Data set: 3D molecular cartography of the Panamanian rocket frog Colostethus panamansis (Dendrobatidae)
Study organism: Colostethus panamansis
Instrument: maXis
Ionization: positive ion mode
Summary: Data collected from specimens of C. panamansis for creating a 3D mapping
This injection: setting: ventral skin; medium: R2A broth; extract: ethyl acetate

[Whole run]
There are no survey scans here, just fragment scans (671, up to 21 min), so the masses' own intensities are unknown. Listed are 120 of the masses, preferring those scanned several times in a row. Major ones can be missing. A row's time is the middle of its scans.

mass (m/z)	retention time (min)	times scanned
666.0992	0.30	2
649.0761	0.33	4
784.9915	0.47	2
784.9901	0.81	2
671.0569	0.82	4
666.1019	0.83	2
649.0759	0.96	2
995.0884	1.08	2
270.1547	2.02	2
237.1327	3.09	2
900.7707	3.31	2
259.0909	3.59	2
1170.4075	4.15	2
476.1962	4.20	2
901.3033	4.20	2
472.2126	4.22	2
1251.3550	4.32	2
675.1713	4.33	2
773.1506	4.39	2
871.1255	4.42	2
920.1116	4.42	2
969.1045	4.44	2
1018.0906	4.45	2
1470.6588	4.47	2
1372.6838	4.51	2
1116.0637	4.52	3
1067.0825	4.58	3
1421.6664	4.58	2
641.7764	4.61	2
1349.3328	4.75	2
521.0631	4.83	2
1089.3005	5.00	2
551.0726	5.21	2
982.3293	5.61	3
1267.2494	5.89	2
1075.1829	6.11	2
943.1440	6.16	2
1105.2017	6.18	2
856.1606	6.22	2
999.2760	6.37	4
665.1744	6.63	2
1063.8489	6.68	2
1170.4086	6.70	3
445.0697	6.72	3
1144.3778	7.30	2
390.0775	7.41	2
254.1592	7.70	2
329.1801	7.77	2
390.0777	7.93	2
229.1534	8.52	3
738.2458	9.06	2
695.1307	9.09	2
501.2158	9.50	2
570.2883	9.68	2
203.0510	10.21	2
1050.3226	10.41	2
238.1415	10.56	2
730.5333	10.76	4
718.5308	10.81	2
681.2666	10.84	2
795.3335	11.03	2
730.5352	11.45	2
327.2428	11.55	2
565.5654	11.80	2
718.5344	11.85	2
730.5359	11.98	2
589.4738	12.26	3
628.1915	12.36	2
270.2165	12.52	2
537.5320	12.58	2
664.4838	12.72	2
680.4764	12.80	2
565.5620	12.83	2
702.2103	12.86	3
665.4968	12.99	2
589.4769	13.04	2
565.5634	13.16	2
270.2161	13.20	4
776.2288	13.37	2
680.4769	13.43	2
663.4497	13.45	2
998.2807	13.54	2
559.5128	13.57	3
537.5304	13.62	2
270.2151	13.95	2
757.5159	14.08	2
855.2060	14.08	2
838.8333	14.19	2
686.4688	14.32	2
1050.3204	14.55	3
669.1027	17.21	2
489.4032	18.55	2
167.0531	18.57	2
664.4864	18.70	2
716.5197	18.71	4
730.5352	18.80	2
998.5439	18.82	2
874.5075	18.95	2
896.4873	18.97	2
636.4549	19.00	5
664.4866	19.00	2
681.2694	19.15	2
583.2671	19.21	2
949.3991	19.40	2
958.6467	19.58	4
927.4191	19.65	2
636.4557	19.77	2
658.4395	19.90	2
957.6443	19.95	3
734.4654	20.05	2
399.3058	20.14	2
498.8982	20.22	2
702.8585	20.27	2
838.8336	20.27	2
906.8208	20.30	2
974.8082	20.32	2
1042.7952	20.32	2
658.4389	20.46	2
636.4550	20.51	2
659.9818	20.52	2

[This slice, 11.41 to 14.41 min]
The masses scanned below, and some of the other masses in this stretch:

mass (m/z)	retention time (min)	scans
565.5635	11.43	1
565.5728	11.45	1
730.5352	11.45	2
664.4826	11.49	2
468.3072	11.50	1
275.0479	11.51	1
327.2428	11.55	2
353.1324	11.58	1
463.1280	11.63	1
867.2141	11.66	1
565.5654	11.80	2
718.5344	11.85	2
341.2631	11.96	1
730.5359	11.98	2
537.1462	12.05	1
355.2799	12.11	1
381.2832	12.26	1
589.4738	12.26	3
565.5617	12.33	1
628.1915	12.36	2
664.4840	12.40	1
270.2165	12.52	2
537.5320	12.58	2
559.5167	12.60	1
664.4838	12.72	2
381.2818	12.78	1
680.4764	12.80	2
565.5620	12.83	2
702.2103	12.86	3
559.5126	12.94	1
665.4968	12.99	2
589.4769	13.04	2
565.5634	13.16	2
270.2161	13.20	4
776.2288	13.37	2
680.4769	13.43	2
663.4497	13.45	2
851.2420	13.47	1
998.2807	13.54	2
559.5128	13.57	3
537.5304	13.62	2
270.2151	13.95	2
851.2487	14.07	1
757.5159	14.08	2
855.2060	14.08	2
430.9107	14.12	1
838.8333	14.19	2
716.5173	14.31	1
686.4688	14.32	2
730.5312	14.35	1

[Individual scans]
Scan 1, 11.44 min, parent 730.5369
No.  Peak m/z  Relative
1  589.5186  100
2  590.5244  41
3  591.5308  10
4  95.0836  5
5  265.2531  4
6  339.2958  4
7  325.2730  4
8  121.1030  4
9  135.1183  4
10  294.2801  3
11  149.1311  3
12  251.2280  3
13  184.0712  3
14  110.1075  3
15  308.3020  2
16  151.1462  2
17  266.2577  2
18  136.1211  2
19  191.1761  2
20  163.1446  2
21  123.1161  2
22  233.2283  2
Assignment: Fragments are those of a phosphatidylethanolamine. Mass fits PE 35:2, C40H76NO8P, as [M+H]+.
Assigned peaks:
- m/z 589.5186 C38H69O4+
- m/z 265.2531 C18H33O+

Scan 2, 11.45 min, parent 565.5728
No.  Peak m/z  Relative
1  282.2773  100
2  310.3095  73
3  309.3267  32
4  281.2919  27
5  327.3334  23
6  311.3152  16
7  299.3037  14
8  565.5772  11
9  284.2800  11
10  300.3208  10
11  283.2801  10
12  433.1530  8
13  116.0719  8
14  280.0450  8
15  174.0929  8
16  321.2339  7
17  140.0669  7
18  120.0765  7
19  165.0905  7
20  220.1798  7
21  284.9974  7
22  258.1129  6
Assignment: [M+H]+ of C36H72N2O2; a weak lead is N-[2-(hexadecanoylamino)ethyl]octadecanamide, CCCCCCCCCCCCCCCCCC(=O)NCCNC(=O)CCCCCCCCCCCCCCC or something close to it. This scan alone may not settle the call. Estimated probability 0.67.
Assigned peaks:
- m/z 327.3334 C20H43N2O+
- m/z 310.3095 C20H40NO+
- m/z 309.3267 C20H41N2+
- m/z 299.3037 C18H39N2O+
- m/z 282.2773 C18H36NO+
- m/z 281.2919 C18H37N2+
- m/z 165.0905 C10H13O2+
- m/z 116.0719 C5H10NO2+

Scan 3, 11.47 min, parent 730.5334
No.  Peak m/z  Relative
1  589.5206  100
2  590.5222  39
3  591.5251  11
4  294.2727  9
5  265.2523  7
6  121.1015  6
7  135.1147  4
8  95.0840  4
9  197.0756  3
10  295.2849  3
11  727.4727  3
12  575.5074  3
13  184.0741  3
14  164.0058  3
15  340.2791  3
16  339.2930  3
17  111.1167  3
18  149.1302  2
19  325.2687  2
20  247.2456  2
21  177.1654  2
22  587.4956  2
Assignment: Ion C40H77NO8P+, likely [M+H]+ of C40H76NO8P; structure open. Estimated probability 0.95. Likely class: Glycerophospholipids.
Assigned peaks:
- m/z 589.5206 C38H69O4+
- m/z 265.2523 C18H33O+
- m/z 121.1015 C9H13+

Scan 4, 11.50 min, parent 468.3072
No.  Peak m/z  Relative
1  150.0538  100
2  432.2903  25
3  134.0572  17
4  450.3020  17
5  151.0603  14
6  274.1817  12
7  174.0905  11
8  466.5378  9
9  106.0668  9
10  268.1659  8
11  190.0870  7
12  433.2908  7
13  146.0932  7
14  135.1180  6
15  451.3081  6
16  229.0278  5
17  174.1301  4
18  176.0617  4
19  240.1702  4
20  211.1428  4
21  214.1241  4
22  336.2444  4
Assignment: Ion C29H42NO4+, likely [M+H]+ of C29H41NO4; structure open. Estimated probability 0.85. Likely class: Prenol lipids.
Ranked candidates for C29H41NO4 [M+H]+:
- Xanthomonic acid, CC(=CCCC(C)=CCc1cc(C(=O)O)ccc1N)CCC=C(C)CCC=C(C)CCC(=O)O: 0.48
- none of these: 0.52
Assigned peaks:
- m/z 450.3020 C29H40NO3+
- m/z 432.2903 C29H38NO2+
- m/z 274.1817 C17H24NO2+
- m/z 190.0870 C11H12NO2+
- m/z 174.0905 C11H12NO+
- m/z 150.0538 C8H8NO2+
- m/z 135.1180 C10H15+
- m/z 106.0668 C7H8N+

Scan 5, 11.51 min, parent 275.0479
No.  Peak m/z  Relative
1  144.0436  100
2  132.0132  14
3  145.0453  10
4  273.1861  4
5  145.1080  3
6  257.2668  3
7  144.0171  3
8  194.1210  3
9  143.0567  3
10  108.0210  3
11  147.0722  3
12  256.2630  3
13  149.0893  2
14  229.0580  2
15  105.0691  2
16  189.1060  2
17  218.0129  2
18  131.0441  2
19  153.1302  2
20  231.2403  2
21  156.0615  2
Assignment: Ion C13H11N2O3S+, likely [M+H]+ of C13H10N2O3S; structure open. Estimated probability 0.93.
Ranked candidates for C13H10N2O3S [M+H]+:
- Indolokine A4, O=C(C1=NC(C(=O)O)CS1)c1c[nH]c2ccccc12: 0.49
- none of these: 0.51
Assigned peaks:
- m/z 144.0436 C9H6NO+
- m/z 132.0132 C4H6NO2S+

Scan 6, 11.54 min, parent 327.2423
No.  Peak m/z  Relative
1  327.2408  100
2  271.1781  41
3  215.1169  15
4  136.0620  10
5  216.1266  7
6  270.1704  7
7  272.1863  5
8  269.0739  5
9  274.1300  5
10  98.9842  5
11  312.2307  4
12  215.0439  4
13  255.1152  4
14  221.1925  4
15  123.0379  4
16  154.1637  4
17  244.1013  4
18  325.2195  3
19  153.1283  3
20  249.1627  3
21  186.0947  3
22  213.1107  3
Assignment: Losses from the precursor: C4H8 to 271.1781. Formula candidates: C21H31N2O+, score 0.45.

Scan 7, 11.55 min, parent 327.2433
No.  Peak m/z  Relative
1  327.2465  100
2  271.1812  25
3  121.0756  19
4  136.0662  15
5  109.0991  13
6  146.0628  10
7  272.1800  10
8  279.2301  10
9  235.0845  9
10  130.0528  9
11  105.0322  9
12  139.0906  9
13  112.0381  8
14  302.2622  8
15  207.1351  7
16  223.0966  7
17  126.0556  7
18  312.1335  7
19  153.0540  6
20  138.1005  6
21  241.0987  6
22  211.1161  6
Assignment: Losses from the precursor: C4H8 to 271.1812.

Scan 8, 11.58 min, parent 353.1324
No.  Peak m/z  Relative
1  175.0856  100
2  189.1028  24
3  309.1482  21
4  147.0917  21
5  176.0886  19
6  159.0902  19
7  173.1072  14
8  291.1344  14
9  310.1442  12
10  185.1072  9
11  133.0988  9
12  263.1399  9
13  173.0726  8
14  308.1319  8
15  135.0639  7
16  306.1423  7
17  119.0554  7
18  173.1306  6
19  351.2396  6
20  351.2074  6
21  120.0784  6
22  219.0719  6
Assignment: Ion C16H21N2O7+, likely [M+H]+ of C16H20N2O7; structure open. Estimated probability 0.75.
Ranked candidates for C16H20N2O7 [M+H]+:
- Cc1cc2nc(C(=O)O)c(=O)n(CC(O)C(O)C(O)CO)c2cc1C: 0.44
- none of these: 0.56
Assigned peaks:
- m/z 309.1482 C15H21N2O5+
- m/z 291.1344 C15H19N2O4+
- m/z 263.1399 C14H19N2O3+
- m/z 189.1028 C11H13N2O+
- m/z 185.1072 C12H13N2+
- m/z 175.0856 C10H11N2O+
- m/z 173.1306 C13H17+
- m/z 173.1072 C11H13N2+
- m/z 173.0726 C10H9N2O+
- m/z 159.0902 C10H11N2+
- m/z 147.0917 C9H11N2+
- m/z 135.0639 C5H11O4+
- m/z 133.0988 C5H13N2O2+

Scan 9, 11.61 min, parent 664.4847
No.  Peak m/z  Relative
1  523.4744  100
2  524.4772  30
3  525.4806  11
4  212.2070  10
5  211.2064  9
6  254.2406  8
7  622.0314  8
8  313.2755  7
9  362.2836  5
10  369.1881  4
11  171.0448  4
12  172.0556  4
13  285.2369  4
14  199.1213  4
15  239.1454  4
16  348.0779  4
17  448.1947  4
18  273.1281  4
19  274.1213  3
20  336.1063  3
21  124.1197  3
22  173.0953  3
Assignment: Tentative composition C35H71NO8P+. Estimated probability 0.58.
Assigned peaks:
- m/z 523.4744 C33H63O4+
- m/z 313.2755 C19H37O3+
- m/z 211.2064 C14H27O+

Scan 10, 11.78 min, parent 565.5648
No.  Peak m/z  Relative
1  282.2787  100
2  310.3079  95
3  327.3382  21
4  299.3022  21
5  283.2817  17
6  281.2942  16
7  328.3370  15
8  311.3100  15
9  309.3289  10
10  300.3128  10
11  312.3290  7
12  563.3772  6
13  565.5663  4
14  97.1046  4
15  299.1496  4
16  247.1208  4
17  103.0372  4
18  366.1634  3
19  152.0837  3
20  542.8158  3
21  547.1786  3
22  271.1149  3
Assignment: Ion C36H73N2O2+, likely [M+H]+ of C36H72N2O2; structure open. Estimated probability 0.95.
Ranked candidates for C36H72N2O2 [M+H]+:
- N-[2-(hexadecanoylamino)ethyl]octadecanamide, CCCCCCCCCCCCCCCCCC(=O)NCCNC(=O)CCCCCCCCCCCCCCC: 0.55
- none of these: 0.45
Assigned peaks:
- m/z 565.5663 precursor
- m/z 327.3382 C20H43N2O+
- m/z 312.3290 C20H42NO+
- m/z 310.3079 C20H40NO+
- m/z 309.3289 C20H41N2+
- m/z 299.3022 C18H39N2O+
- m/z 282.2787 C18H36NO+
- m/z 281.2942 C18H37N2+

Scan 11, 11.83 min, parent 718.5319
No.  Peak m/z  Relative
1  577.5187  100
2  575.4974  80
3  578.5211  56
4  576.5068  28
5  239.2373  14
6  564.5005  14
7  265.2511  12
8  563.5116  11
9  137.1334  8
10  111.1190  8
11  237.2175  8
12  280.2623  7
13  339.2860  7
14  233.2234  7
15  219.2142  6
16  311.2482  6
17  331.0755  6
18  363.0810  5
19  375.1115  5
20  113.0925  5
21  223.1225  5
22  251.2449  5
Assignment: Ion C39H77NO8P+, likely [M+H]+ of C39H76NO8P; structure open. Estimated probability 0.91. Likely class: Glycerophospholipids.
Assigned peaks:
- m/z 577.5187 C37H69O4+
- m/z 576.5068 C33H71NO4P+
- m/z 564.5005 C35H66NO4+
- m/z 563.5116 C33H72O4P+
- m/z 339.2860 C21H39O3+
- m/z 280.2623 C18H34NO+
- m/z 265.2511 C18H33O+
- m/z 239.2373 C16H31O+
- m/z 137.1334 C10H17+

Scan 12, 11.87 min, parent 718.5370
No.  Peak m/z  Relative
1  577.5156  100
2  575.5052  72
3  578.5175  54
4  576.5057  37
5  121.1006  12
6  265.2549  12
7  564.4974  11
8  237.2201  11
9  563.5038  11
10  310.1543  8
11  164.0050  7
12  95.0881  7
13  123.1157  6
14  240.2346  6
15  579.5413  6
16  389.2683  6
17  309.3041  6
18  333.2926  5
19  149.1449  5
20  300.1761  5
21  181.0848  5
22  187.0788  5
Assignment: phosphatidylethanolamine; PE 34:1; C39H76NO8P; [M+H]+. Only the total of carbons and double bonds is known.
Assigned peaks:
- m/z 579.5413 C37H71O4+
- m/z 578.5175 C36H68NO4+
- m/z 577.5156 C37H69O4+
- m/z 576.5057 C33H71NO4P+
- m/z 575.5052 C37H67O4+
- m/z 564.4974 C35H66NO4+
- m/z 563.5038 C36H67O4+
- m/z 389.2683 C24H37O4+
- m/z 300.1761 C22H22N+
- m/z 265.2549 C18H33O+
- m/z 240.2346 C15H30NO+
- m/z 237.2201 C16H29O+
- m/z 181.0848 C10H13O3+
- m/z 123.1157 C9H15+
- m/z 121.1006 C9H13+

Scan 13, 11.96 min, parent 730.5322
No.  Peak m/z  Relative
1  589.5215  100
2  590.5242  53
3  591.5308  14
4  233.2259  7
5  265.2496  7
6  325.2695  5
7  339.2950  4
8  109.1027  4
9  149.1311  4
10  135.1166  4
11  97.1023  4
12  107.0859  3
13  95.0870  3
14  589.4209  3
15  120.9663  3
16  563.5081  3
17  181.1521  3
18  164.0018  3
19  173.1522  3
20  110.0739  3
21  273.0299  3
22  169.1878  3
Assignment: Composition C40H77NO8P+; not identified further. Estimated probability 0.99. Likely class: Glycerophospholipids.
Assigned peaks:
- m/z 590.5242 C34H73NO4P+
- m/z 589.5215 C38H69O4+
- m/z 265.2496 C18H33O+
- m/z 233.2259 C17H29+
- m/z 149.1311 C11H17+
- m/z 109.1027 C8H13+

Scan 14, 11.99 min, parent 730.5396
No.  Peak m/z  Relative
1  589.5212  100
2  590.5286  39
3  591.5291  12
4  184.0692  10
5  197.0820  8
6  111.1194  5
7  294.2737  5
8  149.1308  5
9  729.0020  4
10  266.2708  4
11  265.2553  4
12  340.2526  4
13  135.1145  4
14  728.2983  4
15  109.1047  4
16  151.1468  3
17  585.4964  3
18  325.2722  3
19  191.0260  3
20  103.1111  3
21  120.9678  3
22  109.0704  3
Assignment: Composition C40H77NO8P+; not identified further. Estimated probability 0.99. Likely class: Glycerophospholipids.
Assigned peaks:
- m/z 589.5212 C38H69O4+
- m/z 265.2553 C18H33O+
- m/z 197.0820 C10H13O4+
- m/z 149.1308 C11H17+

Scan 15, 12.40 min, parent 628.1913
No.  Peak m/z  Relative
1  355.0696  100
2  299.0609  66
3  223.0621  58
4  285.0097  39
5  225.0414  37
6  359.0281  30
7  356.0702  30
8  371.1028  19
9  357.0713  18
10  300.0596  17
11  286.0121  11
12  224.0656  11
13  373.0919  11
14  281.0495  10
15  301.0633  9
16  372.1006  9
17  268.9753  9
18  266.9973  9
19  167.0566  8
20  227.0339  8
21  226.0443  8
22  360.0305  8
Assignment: Precursor ion composition C27H34NO16+; no structure assigned.
Assigned peaks:
- m/z 373.0919 C19H17O8+
- m/z 300.0596 C8H14NO11+
- m/z 299.0609 C9H15O11+
- m/z 285.0097 C7H9O12+
- m/z 281.0495 C9H13O10+
- m/z 266.9973 C7H7O11+
- m/z 227.0339 C13H7O4+
- m/z 223.0621 C11H11O5+
- m/z 167.0566 C5H11O6+

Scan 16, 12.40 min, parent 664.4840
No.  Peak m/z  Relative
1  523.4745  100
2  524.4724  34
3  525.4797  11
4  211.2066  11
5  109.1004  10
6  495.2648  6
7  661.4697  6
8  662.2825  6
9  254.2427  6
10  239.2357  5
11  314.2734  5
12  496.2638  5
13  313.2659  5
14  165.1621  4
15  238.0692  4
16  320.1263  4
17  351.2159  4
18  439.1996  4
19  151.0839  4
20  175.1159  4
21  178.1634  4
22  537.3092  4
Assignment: Tentative composition C35H71NO8P+. This scan alone may not settle the call. Estimated probability 0.72.
Assigned peaks:
- m/z 523.4745 C33H63O4+
- m/z 351.2159 C20H31O5+
- m/z 239.2357 C16H31O+
- m/z 238.0692 C11H12NO5+
- m/z 211.2066 C14H27O+
- m/z 165.1621 C12H21+
- m/z 109.1004 C8H13+

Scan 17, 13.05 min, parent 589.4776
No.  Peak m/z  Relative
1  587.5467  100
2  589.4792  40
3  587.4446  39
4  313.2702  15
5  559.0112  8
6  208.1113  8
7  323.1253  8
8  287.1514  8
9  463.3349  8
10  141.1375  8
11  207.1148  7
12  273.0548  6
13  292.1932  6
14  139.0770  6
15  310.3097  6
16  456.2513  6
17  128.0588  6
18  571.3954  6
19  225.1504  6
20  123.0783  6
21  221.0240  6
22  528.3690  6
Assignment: Tentative composition C35H66NaO5+. This ion alone may not settle the call. Some main peaks are unassigned, so the spectrum may be mixed.

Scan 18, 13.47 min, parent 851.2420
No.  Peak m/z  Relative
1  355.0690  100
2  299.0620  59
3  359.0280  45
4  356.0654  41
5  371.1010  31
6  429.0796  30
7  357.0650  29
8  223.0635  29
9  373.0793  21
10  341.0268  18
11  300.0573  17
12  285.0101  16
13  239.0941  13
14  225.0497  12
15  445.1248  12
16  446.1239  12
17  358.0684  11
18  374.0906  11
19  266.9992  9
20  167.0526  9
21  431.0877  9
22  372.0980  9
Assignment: Likely siloxane background ion. Estimated probability 0.95.

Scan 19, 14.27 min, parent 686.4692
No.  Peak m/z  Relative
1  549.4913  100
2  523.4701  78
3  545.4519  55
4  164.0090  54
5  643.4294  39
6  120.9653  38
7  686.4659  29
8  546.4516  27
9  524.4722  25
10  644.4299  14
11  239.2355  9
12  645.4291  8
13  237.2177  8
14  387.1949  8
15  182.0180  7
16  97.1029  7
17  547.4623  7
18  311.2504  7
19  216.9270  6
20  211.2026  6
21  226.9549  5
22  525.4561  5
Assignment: Ion C35H70NNaO8P+, likely [M+Na]+ of C35H70NO8P; structure open. Estimated probability 0.91. Likely class: Glycerophospholipids.
Assigned peaks:
- m/z 686.4659 precursor
- m/z 643.4294 C33H65NaO8P+
- m/z 549.4913 C33H66NaO4+
- m/z 545.4519 C33H62NaO4+
- m/z 239.2355 C16H31O+
- m/z 237.2177 C14H30NaO+
- m/z 182.0180 C2H10NNaO5P+
- m/z 97.1029 C7H13+

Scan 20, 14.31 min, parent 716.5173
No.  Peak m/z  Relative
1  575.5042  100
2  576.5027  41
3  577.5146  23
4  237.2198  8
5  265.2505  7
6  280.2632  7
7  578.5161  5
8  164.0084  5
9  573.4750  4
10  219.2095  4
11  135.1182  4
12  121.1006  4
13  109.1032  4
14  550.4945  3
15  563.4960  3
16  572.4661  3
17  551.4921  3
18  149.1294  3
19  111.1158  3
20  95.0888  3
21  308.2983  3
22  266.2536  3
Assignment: Composition C39H75NO8P+; not identified further. Estimated probability 1.00. Likely class: Glycerophospholipids.
Assigned peaks:
- m/z 575.5042 C37H67O4+
- m/z 280.2632 C18H34NO+
- m/z 265.2505 C18H33O+
- m/z 237.2198 C16H29O+
- m/z 219.2095 C16H27+
- m/z 135.1182 C10H15+

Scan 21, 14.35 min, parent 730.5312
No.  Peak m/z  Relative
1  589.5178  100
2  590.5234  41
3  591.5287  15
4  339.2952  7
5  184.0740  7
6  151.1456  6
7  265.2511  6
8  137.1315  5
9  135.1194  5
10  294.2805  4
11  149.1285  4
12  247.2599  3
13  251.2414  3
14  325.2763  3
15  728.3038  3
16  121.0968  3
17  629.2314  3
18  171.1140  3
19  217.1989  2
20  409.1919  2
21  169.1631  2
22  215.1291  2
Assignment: Composition C40H77NO8P+; not identified further. Estimated probability 0.99. Likely class: Glycerophospholipids.
Assigned peaks:
- m/z 589.5178 C38H69O4+
- m/z 294.2805 C19H36NO+
- m/z 265.2511 C18H33O+
- m/z 137.1315 C10H17+

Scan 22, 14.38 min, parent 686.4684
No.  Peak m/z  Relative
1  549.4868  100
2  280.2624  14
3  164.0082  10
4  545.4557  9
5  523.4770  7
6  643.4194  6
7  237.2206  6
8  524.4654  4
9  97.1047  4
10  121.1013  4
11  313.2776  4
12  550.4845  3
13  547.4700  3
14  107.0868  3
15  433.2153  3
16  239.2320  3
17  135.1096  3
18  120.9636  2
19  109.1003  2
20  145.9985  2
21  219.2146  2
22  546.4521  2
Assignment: Tentatively the lipid PE 30:0 (C35H70NO8P, [M+Na]+). Estimated probability 0.67.
Assigned peaks:
- m/z 549.4868 C33H66NaO4+
- m/z 545.4557 C33H62NaO4+
- m/z 523.4770 C33H63O4+
- m/z 164.0082 C2H8NNaO4P+

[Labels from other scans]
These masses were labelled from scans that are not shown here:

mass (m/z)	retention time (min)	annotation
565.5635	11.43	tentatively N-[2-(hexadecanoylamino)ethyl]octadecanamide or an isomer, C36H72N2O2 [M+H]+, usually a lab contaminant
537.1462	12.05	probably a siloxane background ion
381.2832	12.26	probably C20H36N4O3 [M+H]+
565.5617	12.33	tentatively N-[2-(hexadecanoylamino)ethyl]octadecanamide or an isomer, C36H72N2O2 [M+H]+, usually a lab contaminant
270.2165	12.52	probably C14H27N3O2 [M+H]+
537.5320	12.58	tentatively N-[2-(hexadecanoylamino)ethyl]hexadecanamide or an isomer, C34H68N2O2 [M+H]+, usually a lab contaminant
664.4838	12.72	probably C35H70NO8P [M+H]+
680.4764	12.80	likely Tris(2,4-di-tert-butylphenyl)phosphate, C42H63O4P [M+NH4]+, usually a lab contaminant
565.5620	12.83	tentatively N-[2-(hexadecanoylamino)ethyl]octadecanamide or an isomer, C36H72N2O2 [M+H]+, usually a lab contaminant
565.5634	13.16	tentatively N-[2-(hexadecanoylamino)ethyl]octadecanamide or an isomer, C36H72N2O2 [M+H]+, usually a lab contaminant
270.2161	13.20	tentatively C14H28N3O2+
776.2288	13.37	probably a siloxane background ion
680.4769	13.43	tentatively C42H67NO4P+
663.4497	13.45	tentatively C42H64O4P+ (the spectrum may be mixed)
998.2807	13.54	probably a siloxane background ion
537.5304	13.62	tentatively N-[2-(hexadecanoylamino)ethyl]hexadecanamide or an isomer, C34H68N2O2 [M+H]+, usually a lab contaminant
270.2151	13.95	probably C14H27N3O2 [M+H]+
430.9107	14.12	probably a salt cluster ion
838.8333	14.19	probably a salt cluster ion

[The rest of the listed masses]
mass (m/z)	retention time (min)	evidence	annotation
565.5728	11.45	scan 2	tentatively N-[2-(hexadecanoylamino)ethyl]octadecanamide or an isomer, C36H72N2O2 [M+H]+, usually a lab contaminant
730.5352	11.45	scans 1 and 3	PE 35:2, C40H76NO8P [M+H]+
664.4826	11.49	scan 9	tentatively C35H71NO8P+
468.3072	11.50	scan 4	probably C29H41NO4 [M+H]+
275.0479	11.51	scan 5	probably C13H10N2O3S [M+H]+
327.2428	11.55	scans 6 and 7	unlabelled
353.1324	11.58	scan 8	probably C16H20N2O7 [M+H]+
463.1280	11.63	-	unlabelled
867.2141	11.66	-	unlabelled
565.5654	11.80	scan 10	probably C36H72N2O2 [M+H]+
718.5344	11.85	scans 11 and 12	PE 34:1, C39H76NO8P [M+H]+
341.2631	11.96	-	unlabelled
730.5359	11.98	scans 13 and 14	C40H77NO8P+
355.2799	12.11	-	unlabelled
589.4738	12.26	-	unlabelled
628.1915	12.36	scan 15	C27H34NO16+
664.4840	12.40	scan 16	tentatively C35H71NO8P+
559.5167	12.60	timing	probably [M+Na]+ of the molecule that gives 537.5320 (tentatively N-[2-(hexadecanoylamino)ethyl]hexadecanamide or an isomer), usually a lab contaminant
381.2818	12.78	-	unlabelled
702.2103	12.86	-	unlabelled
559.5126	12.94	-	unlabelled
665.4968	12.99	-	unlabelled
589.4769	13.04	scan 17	tentatively C35H66NaO5+ (the spectrum may be mixed)
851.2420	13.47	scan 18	probably a siloxane background ion
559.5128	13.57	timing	probably [M+Na]+ of the molecule that gives 537.5304 (tentatively N-[2-(hexadecanoylamino)ethyl]hexadecanamide or an isomer), usually a lab contaminant
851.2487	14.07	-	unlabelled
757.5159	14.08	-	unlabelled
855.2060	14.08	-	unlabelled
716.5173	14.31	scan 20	C39H75NO8P+
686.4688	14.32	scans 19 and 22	tentatively PE 30:0, C35H70NO8P [M+Na]+
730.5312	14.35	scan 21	C40H77NO8P+

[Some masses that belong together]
- At 12.58 min, 2 masses probably come from one molecule, tentatively N-[2-(hexadecanoylamino)ethyl]hexadecanamide or an isomer (C34H68N2O2), usually a lab contaminant: 537.5320 [M+H]+ and 559.5167 [M+Na]+.
- At 13.62 min, 2 masses probably come from one molecule, tentatively N-[2-(hexadecanoylamino)ethyl]hexadecanamide or an isomer (C34H68N2O2), usually a lab contaminant: 537.5304 [M+H]+ and 559.5128 [M+Na]+.